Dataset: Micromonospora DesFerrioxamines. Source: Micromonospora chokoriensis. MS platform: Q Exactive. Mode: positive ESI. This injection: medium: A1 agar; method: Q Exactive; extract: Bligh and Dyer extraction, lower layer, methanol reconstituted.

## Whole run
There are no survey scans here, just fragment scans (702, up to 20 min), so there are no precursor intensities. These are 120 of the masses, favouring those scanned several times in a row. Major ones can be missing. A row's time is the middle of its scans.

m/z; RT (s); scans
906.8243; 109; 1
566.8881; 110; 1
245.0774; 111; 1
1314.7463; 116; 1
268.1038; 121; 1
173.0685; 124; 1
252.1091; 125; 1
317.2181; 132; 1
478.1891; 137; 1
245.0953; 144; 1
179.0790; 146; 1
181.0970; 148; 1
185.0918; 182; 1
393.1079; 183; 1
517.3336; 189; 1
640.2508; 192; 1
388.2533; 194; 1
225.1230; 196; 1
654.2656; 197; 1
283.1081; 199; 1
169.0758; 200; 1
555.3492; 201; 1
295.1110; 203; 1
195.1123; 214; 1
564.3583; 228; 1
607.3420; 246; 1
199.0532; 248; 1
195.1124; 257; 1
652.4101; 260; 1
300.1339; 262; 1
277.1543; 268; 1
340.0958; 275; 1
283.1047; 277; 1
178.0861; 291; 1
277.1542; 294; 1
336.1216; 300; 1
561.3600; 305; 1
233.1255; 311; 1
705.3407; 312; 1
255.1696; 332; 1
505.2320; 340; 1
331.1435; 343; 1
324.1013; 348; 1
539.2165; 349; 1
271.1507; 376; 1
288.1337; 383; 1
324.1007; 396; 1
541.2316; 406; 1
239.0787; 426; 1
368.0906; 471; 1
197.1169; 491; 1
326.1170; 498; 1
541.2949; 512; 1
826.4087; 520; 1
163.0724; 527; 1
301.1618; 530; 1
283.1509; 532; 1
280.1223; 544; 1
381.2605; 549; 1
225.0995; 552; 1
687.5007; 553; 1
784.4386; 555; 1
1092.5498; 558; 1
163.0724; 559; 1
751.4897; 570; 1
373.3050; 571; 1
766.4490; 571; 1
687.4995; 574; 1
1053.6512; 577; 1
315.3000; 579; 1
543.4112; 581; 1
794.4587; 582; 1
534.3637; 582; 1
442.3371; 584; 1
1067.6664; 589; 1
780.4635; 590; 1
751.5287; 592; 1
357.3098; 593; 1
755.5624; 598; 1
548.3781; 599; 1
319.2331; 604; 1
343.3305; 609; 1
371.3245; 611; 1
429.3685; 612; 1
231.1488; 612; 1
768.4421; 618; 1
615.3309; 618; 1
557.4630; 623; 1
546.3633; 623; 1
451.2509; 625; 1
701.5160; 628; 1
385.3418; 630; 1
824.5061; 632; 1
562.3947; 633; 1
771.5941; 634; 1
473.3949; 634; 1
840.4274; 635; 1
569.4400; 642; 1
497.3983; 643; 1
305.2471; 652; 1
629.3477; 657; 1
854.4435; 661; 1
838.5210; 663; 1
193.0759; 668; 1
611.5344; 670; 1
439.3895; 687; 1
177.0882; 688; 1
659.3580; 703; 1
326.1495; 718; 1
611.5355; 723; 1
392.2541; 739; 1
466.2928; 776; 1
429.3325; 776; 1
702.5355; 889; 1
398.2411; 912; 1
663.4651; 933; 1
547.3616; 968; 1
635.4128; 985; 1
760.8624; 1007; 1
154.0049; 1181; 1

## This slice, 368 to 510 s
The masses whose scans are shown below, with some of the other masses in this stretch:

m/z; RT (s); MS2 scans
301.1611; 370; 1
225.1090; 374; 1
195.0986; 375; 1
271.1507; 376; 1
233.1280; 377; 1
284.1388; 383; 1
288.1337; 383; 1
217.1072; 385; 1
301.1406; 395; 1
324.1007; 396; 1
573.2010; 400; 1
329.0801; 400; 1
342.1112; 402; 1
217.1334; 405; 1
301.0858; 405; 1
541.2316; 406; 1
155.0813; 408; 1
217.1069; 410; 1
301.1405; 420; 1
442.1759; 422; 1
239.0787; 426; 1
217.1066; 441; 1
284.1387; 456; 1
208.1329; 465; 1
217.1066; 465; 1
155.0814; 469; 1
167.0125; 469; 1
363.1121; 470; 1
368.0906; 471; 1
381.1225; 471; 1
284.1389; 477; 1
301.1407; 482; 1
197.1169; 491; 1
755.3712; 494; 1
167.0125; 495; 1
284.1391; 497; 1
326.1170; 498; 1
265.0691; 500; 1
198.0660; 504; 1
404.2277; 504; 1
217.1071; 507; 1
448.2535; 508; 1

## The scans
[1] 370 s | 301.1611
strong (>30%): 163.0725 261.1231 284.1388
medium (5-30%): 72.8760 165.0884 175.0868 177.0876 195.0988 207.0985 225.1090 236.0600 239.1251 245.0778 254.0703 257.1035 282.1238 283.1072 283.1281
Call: Tentative composition C11H21N6O4+. A better scan would help confirm this.

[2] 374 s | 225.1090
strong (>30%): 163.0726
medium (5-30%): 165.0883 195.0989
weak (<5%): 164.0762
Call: Not annotated.

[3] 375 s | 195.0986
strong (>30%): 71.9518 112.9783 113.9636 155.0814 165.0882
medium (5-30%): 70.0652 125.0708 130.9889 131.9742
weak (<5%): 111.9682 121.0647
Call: Neutral losses: CH2O to 165.0882. Small ions: 155.0814 C7H11N2O2+, 125.0708 C6H9N2O+, 70.0652 C4H8N+.

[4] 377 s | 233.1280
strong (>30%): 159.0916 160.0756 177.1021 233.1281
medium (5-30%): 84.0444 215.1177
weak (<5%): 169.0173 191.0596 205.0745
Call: Likely formula C13H16N2O2 ([M+H]+, ion C13H17N2O2+). Confidence 0.96. Likely class: Indoles and derivatives.
Chance of each structure for C13H16N2O2 [M+H]+:
- C3:0 Serotonin, CCC(=O)NCCc1c[nH]c2ccc(O)cc12 (in silico) 0.10
- something else 0.90
Peak formulas, by exact mass:
- m/z 233.1281 C13H17N2O2+ precursor
- m/z 215.1177 C13H15N2O+
- m/z 177.1021 C10H13N2O+
- m/z 160.0756 C10H10NO+
- m/z 159.0916 C10H11N2+
- m/z 84.0444 C4H6NO+

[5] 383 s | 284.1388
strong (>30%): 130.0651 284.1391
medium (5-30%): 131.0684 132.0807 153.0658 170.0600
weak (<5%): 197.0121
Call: Neutral formula C16H17N3O2 ([M+H]+); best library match cyclo(L-Trp-L-Pro), SMILES O=C1NC(Cc2c[nH]c3ccccc23)C(=O)N2CCCC12.
Peak formulas, by exact mass:
- m/z 284.1391 C16H18N3O2+ precursor
- m/z 170.0600 C11H8NO+
- m/z 153.0658 C7H9N2O2+
- m/z 132.0807 C9H10N+
- m/z 130.0651 C9H8N+ indolylmethyl (quinolinium)

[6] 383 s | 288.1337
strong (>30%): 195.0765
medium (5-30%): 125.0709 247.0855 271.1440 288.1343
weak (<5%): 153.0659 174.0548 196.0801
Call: Ion formula C15H18N3O3+; adduct and structure open. Confidence 0.94.
Peak formulas, by exact mass:
- m/z 288.1343 C15H18N3O3+ precursor
- m/z 195.0765 C9H11N2O3+
- m/z 153.0659 C7H9N2O2+
- m/z 125.0709 C6H9N2O+

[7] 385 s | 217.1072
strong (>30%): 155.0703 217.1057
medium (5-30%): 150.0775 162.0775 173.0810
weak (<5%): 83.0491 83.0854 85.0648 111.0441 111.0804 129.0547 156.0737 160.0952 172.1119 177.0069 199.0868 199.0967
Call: Tentative composition C10H17O5+. The call may need more than this one scan. Confidence 0.53.
Chance of each structure:
- Lactone G (AA-DEG), O=C1CCCCC(=O)OCCOCCO1 as [M+H]+ 0.19
- bis(2-hydroxyethyl) hexanedioate, O=C(CCCCC(=O)OCCO)OCCO as [M+H-H2O]+ 0.08
- something else 0.73
Peak formulas, by exact mass:
- m/z 217.1057 C10H17O5+ precursor
- m/z 199.0967 C10H15O4+
- m/z 173.0810 C8H13O4+
- m/z 155.0703 C8H11O3+
- m/z 129.0547 C6H9O3+
- m/z 111.0441 C6H7O2+
- m/z 85.0648 C5H9O+
- m/z 83.0491 C5H7O+

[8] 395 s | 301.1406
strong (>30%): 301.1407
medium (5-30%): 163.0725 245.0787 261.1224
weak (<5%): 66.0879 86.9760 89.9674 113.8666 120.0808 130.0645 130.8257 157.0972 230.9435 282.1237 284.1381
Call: Neutral losses: C4H8 to 245.0787. Small ions: 157.0972 C7H13N2O2+, 120.0808 C8H10N+. Commonly read as 120.0808 (phenylalanine immonium), though other structures fit. Tentative formulas, best first: C14H17N6O2+ 0.12.

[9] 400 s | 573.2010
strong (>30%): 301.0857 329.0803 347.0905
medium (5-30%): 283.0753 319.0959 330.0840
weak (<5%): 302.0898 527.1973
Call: Tentative formulas, best first: C35H29N2O6+ 0.76. If C35H29N2O6+: peaks explained: 527.1973 C34H27N2O4+, 347.0905 C21H15O5+, 329.0803 C21H13O4+, 319.0959 C20H15O4+, 301.0857 C20H13O3+, 283.0753 C20H11O2+.

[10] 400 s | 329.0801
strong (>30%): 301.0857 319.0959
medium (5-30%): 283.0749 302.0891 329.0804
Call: Tentative composition C21H13O4+. Confidence 0.63.
Peak formulas, by exact mass:
- m/z 329.0804 C21H13O4+ precursor
- m/z 301.0857 C20H13O3+
- m/z 283.0749 C20H11O2+

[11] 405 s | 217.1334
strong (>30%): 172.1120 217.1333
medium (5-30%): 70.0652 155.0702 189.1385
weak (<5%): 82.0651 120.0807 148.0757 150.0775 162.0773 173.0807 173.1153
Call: Likely formula C13H16N2O ([M+H]+, ion C13H17N2O+). Confidence 0.71.
Chance of each structure for C13H16N2O [M+H]+:
- O=C1NC2CCCN2C1Cc1ccccc1 (in silico) 0.08
- O=C1NC(c2ccccc2)CN2CCCC12 (in silico) 0.04
- something else 0.88
Peak formulas, by exact mass:
- m/z 217.1333 C13H17N2O+ precursor
- m/z 189.1385 C12H17N2+
- m/z 172.1120 C12H14N+
- m/z 148.0757 C9H10NO+
- m/z 120.0807 C8H10N+
- m/z 70.0652 C4H8N+

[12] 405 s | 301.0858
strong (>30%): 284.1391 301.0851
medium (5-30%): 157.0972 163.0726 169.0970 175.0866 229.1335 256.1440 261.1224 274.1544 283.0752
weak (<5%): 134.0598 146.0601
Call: Small ions: 169.0970 C8H13N2O2+, 157.0972 C7H13N2O2+.

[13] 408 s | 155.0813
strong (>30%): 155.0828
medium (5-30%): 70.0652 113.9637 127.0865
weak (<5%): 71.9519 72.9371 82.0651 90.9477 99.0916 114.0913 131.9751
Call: Ion formula C7H11N2O2+; adduct and structure open. Confidence 0.99. Likely class: Carboxylic acids and derivatives.
Peak formulas, by exact mass:
- m/z 155.0828 C7H11N2O2+ precursor
- m/z 127.0865 C6H11N2O+
- m/z 99.0916 C5H11N2+
- m/z 82.0651 C5H8N+
- m/z 70.0652 C4H8N+

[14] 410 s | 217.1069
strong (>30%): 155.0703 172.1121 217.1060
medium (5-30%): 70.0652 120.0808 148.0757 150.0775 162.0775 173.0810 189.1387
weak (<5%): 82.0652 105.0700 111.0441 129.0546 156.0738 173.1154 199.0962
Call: Small ions: 173.0810 C8H13O4+, 162.0775 C7H8N5+, 155.0703 C8H11O3+, 150.0775 C6H8N5+, 120.0808 C8H10N+, 111.0441 C6H7O2+, 70.0652 C4H8N+. Commonly read as 70.0652 (proline immonium), though other structures fit.

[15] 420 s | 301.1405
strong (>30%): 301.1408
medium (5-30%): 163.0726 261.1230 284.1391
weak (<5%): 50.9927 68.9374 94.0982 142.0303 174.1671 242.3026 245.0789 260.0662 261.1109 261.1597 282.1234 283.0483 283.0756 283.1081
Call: Tentative composition C16H22NaO4+. A better scan would help confirm this.

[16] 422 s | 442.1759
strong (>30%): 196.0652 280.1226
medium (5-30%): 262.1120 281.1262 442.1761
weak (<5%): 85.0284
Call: Neutral losses: C6H10O5 to 280.1226, C6H12O6 to 262.1120.

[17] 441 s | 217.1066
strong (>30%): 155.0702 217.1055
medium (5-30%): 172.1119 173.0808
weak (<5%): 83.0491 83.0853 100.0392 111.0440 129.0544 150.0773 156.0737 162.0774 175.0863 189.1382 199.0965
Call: Tentative formulas, best first: C10H17O5+ 0.76. If C10H17O5+: peaks explained: 199.0965 C10H15O4+, 173.0808 C8H13O4+, 155.0702 C8H11O3+, 129.0544 C6H9O3+, 111.0440 C6H7O2+, 83.0853 C6H11+. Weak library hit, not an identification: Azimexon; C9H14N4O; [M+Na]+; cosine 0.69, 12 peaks.

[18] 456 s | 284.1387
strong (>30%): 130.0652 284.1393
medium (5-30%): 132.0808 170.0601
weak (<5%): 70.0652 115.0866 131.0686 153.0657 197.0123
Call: cyclo(L-Trp-L-Pro), C16H17N3O2, [M+H]+, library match (level 2). SMILES O=C1NC(Cc2c[nH]c3ccccc23)C(=O)N2CCCC12 Regioisomers cannot be ruled out by MS2.
Peak formulas, by exact mass:
- m/z 284.1393 C16H18N3O2+ precursor
- m/z 170.0601 C11H8NO+
- m/z 153.0657 C7H9N2O2+
- m/z 132.0808 C9H10N+
- m/z 130.0652 C9H8N+ indolylmethyl (quinolinium)
- m/z 115.0866 C5H11N2O+

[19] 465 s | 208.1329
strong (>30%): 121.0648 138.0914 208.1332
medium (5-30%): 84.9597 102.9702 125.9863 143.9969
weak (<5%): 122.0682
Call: Ion formula C12H18NO2+; adduct and structure open. Confidence 1.00. Likely class: Phenols.
Peak formulas, by exact mass:
- m/z 208.1332 C12H18NO2+ precursor
- m/z 138.0914 C8H12NO+
- m/z 121.0648 C8H9O+

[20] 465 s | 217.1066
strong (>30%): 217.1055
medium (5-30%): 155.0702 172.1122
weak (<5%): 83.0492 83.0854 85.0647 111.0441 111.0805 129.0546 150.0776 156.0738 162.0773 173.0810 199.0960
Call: Tentative formulas, best first: C10H17O5+ 0.87. The first would be C10H16O5 as [M+H]+. If C10H17O5+: peaks explained: 199.0960 C10H15O4+, 173.0810 C8H13O4+, 155.0702 C8H11O3+, 129.0546 C6H9O3+, 111.0805 C7H11O+, 111.0441 C6H7O2+, 83.0854 C6H11+, 83.0492 C5H7O+. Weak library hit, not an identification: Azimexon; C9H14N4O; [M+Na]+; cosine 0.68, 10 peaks.

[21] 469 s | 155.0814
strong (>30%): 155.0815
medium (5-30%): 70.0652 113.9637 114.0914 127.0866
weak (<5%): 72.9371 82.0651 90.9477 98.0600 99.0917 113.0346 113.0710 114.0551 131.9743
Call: Ion formula C7H11N2O2+; adduct and structure open.

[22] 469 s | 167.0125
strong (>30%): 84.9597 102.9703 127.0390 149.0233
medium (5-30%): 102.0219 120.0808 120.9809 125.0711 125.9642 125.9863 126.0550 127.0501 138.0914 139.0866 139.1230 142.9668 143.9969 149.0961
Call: Not annotated.

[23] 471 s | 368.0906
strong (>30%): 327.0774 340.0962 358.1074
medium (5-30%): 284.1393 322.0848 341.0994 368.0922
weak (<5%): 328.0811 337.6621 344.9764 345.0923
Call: Neutral losses: CO to 340.0962, CH2O2 to 322.0848.

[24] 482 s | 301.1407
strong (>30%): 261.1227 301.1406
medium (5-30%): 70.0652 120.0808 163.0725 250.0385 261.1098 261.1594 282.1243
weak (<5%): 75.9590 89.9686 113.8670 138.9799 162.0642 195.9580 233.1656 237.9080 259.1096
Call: Small ions: 120.0808 C8H10N+, 70.0652 C4H8N+.

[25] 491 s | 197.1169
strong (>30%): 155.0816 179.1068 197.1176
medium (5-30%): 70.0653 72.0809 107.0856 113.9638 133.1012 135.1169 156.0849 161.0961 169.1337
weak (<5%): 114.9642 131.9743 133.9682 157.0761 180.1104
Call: Neutral losses: H2O to 179.1068, 2 H2O to 161.0961. Small ions: 155.0816 C7H11N2O2+, 135.1169 C10H15+, 133.1012 C10H13+, 107.0856 C8H11+, 72.0809 C4H10N+.

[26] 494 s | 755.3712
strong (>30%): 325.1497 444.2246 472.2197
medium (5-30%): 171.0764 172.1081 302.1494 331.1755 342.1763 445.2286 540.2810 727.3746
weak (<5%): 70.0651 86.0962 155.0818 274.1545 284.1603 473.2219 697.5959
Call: Small ions: 172.1081 C7H14N3O2+, 171.0764 C7H11N2O3+.

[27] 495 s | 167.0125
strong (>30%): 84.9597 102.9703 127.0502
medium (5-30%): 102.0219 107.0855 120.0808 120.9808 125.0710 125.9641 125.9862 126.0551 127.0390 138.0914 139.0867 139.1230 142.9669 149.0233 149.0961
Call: Unknown.

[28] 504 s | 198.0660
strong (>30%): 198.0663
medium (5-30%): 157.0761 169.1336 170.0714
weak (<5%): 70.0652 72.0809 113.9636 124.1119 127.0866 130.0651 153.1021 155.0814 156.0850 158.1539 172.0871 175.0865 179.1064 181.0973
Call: Neutral losses: CO to 170.0714. Small ions: 170.0714 C10H8N3+, 130.0651 C9H8N+, 72.0809 C4H10N+, 70.0652 C4H8N+. Commonly read as 70.0652 (proline immonium), though other structures fit.

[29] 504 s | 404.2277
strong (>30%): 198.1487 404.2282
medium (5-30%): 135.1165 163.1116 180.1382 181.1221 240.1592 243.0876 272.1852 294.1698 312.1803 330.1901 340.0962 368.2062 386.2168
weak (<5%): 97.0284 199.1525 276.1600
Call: Tentative composition C19H34NO8+. Confidence 0.80.
Peak formulas, by exact mass:
- m/z 404.2282 C19H34NO8+ precursor
- m/z 386.2168 C19H32NO7+
- m/z 368.2062 C19H30NO6+
- m/z 330.1901 C16H28NO6+
- m/z 312.1803 C16H26NO5+
- m/z 294.1698 C16H24NO4+
- m/z 272.1852 C14H26NO4+
- m/z 240.1592 C13H22NO3+
- m/z 198.1487 C11H20NO2+
- m/z 181.1221 C11H17O2+
- m/z 180.1382 C11H18NO+
- m/z 163.1116 C11H15O+
- m/z 135.1165 C10H15+
- m/z 97.0284 C5H5O2+

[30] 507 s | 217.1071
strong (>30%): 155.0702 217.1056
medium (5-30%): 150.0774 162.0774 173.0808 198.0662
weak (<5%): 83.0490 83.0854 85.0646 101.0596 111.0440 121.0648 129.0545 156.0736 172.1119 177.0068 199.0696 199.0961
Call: Likely formula C10H16O5 ([M+H]+, ion C10H17O5+). Confidence 0.79.
Peak formulas, by exact mass:
- m/z 217.1056 C10H17O5+ precursor
- m/z 199.0961 C10H15O4+
- m/z 173.0808 C8H13O4+
- m/z 155.0702 C8H11O3+
- m/z 129.0545 C6H9O3+
- m/z 121.0648 C8H9O+
- m/z 111.0440 C6H7O2+
- m/z 83.0854 C6H11+
- m/z 83.0490 C5H7O+

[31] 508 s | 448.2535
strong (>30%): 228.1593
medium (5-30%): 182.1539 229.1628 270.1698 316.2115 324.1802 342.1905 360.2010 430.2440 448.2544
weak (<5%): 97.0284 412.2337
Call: Tentative composition C21H38NO9+. Confidence 0.57.
Peak formulas, by exact mass:
- m/z 448.2544 C21H38NO9+ precursor
- m/z 430.2440 C21H36NO8+
- m/z 360.2010 C17H30NO7+
- m/z 342.1905 C17H28NO6+
- m/z 316.2115 C16H30NO5+
- m/z 270.1698 C14H24NO4+
- m/z 228.1593 C12H22NO3+
- m/z 182.1539 C11H20NO+

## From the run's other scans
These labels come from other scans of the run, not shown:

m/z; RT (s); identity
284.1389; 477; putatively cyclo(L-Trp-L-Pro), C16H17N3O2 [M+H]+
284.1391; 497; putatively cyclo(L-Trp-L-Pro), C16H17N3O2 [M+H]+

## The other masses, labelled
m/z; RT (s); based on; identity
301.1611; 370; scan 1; tentatively C11H21N6O4+
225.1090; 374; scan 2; unassigned
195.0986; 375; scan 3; unassigned
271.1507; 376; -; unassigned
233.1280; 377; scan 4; probably C13H16N2O2 [M+H]+
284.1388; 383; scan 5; putatively cyclo(L-Trp-L-Pro), C16H17N3O2 [M+H]+
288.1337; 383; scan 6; C15H18N3O3+
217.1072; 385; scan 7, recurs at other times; tentatively C10H17O5+ (perhaps background, or a peak's tail)
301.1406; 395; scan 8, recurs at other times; unassigned (perhaps background, or a peak's tail)
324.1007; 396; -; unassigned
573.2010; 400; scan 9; unassigned
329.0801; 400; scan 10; tentatively C21H13O4+
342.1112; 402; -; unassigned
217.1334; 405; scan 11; probably C13H16N2O [M+H]+
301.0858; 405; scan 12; unassigned
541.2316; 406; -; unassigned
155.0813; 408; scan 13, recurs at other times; C7H11N2O2+ (perhaps background, or a peak's tail)
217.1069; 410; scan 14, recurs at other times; unassigned (perhaps background, or a peak's tail)
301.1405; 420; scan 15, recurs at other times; tentatively C16H22NaO4+ (perhaps background, or a peak's tail)
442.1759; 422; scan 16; unassigned
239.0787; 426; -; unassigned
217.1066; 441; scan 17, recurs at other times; unassigned (perhaps background, or a peak's tail)
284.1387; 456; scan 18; putatively cyclo(L-Trp-L-Pro), C16H17N3O2 [M+H]+
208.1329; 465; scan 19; C12H18NO2+
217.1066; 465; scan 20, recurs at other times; unassigned (perhaps background, or a peak's tail)
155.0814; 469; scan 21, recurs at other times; probably C7H11N2O2+ (perhaps background, or a peak's tail)
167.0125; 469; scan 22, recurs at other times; unassigned (perhaps background, or a peak's tail)
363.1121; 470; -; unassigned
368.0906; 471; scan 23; unassigned
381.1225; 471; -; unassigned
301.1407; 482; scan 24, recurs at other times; unassigned (perhaps background, or a peak's tail)
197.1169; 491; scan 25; unassigned
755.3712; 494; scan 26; unassigned
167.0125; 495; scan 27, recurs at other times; unassigned (perhaps background, or a peak's tail)
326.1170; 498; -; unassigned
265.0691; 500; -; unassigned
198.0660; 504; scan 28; unassigned
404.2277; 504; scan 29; tentatively C19H34NO8+
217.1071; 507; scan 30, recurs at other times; probably C10H16O5 [M+H]+ (perhaps background, or a peak's tail)
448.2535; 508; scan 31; tentatively C21H38NO9+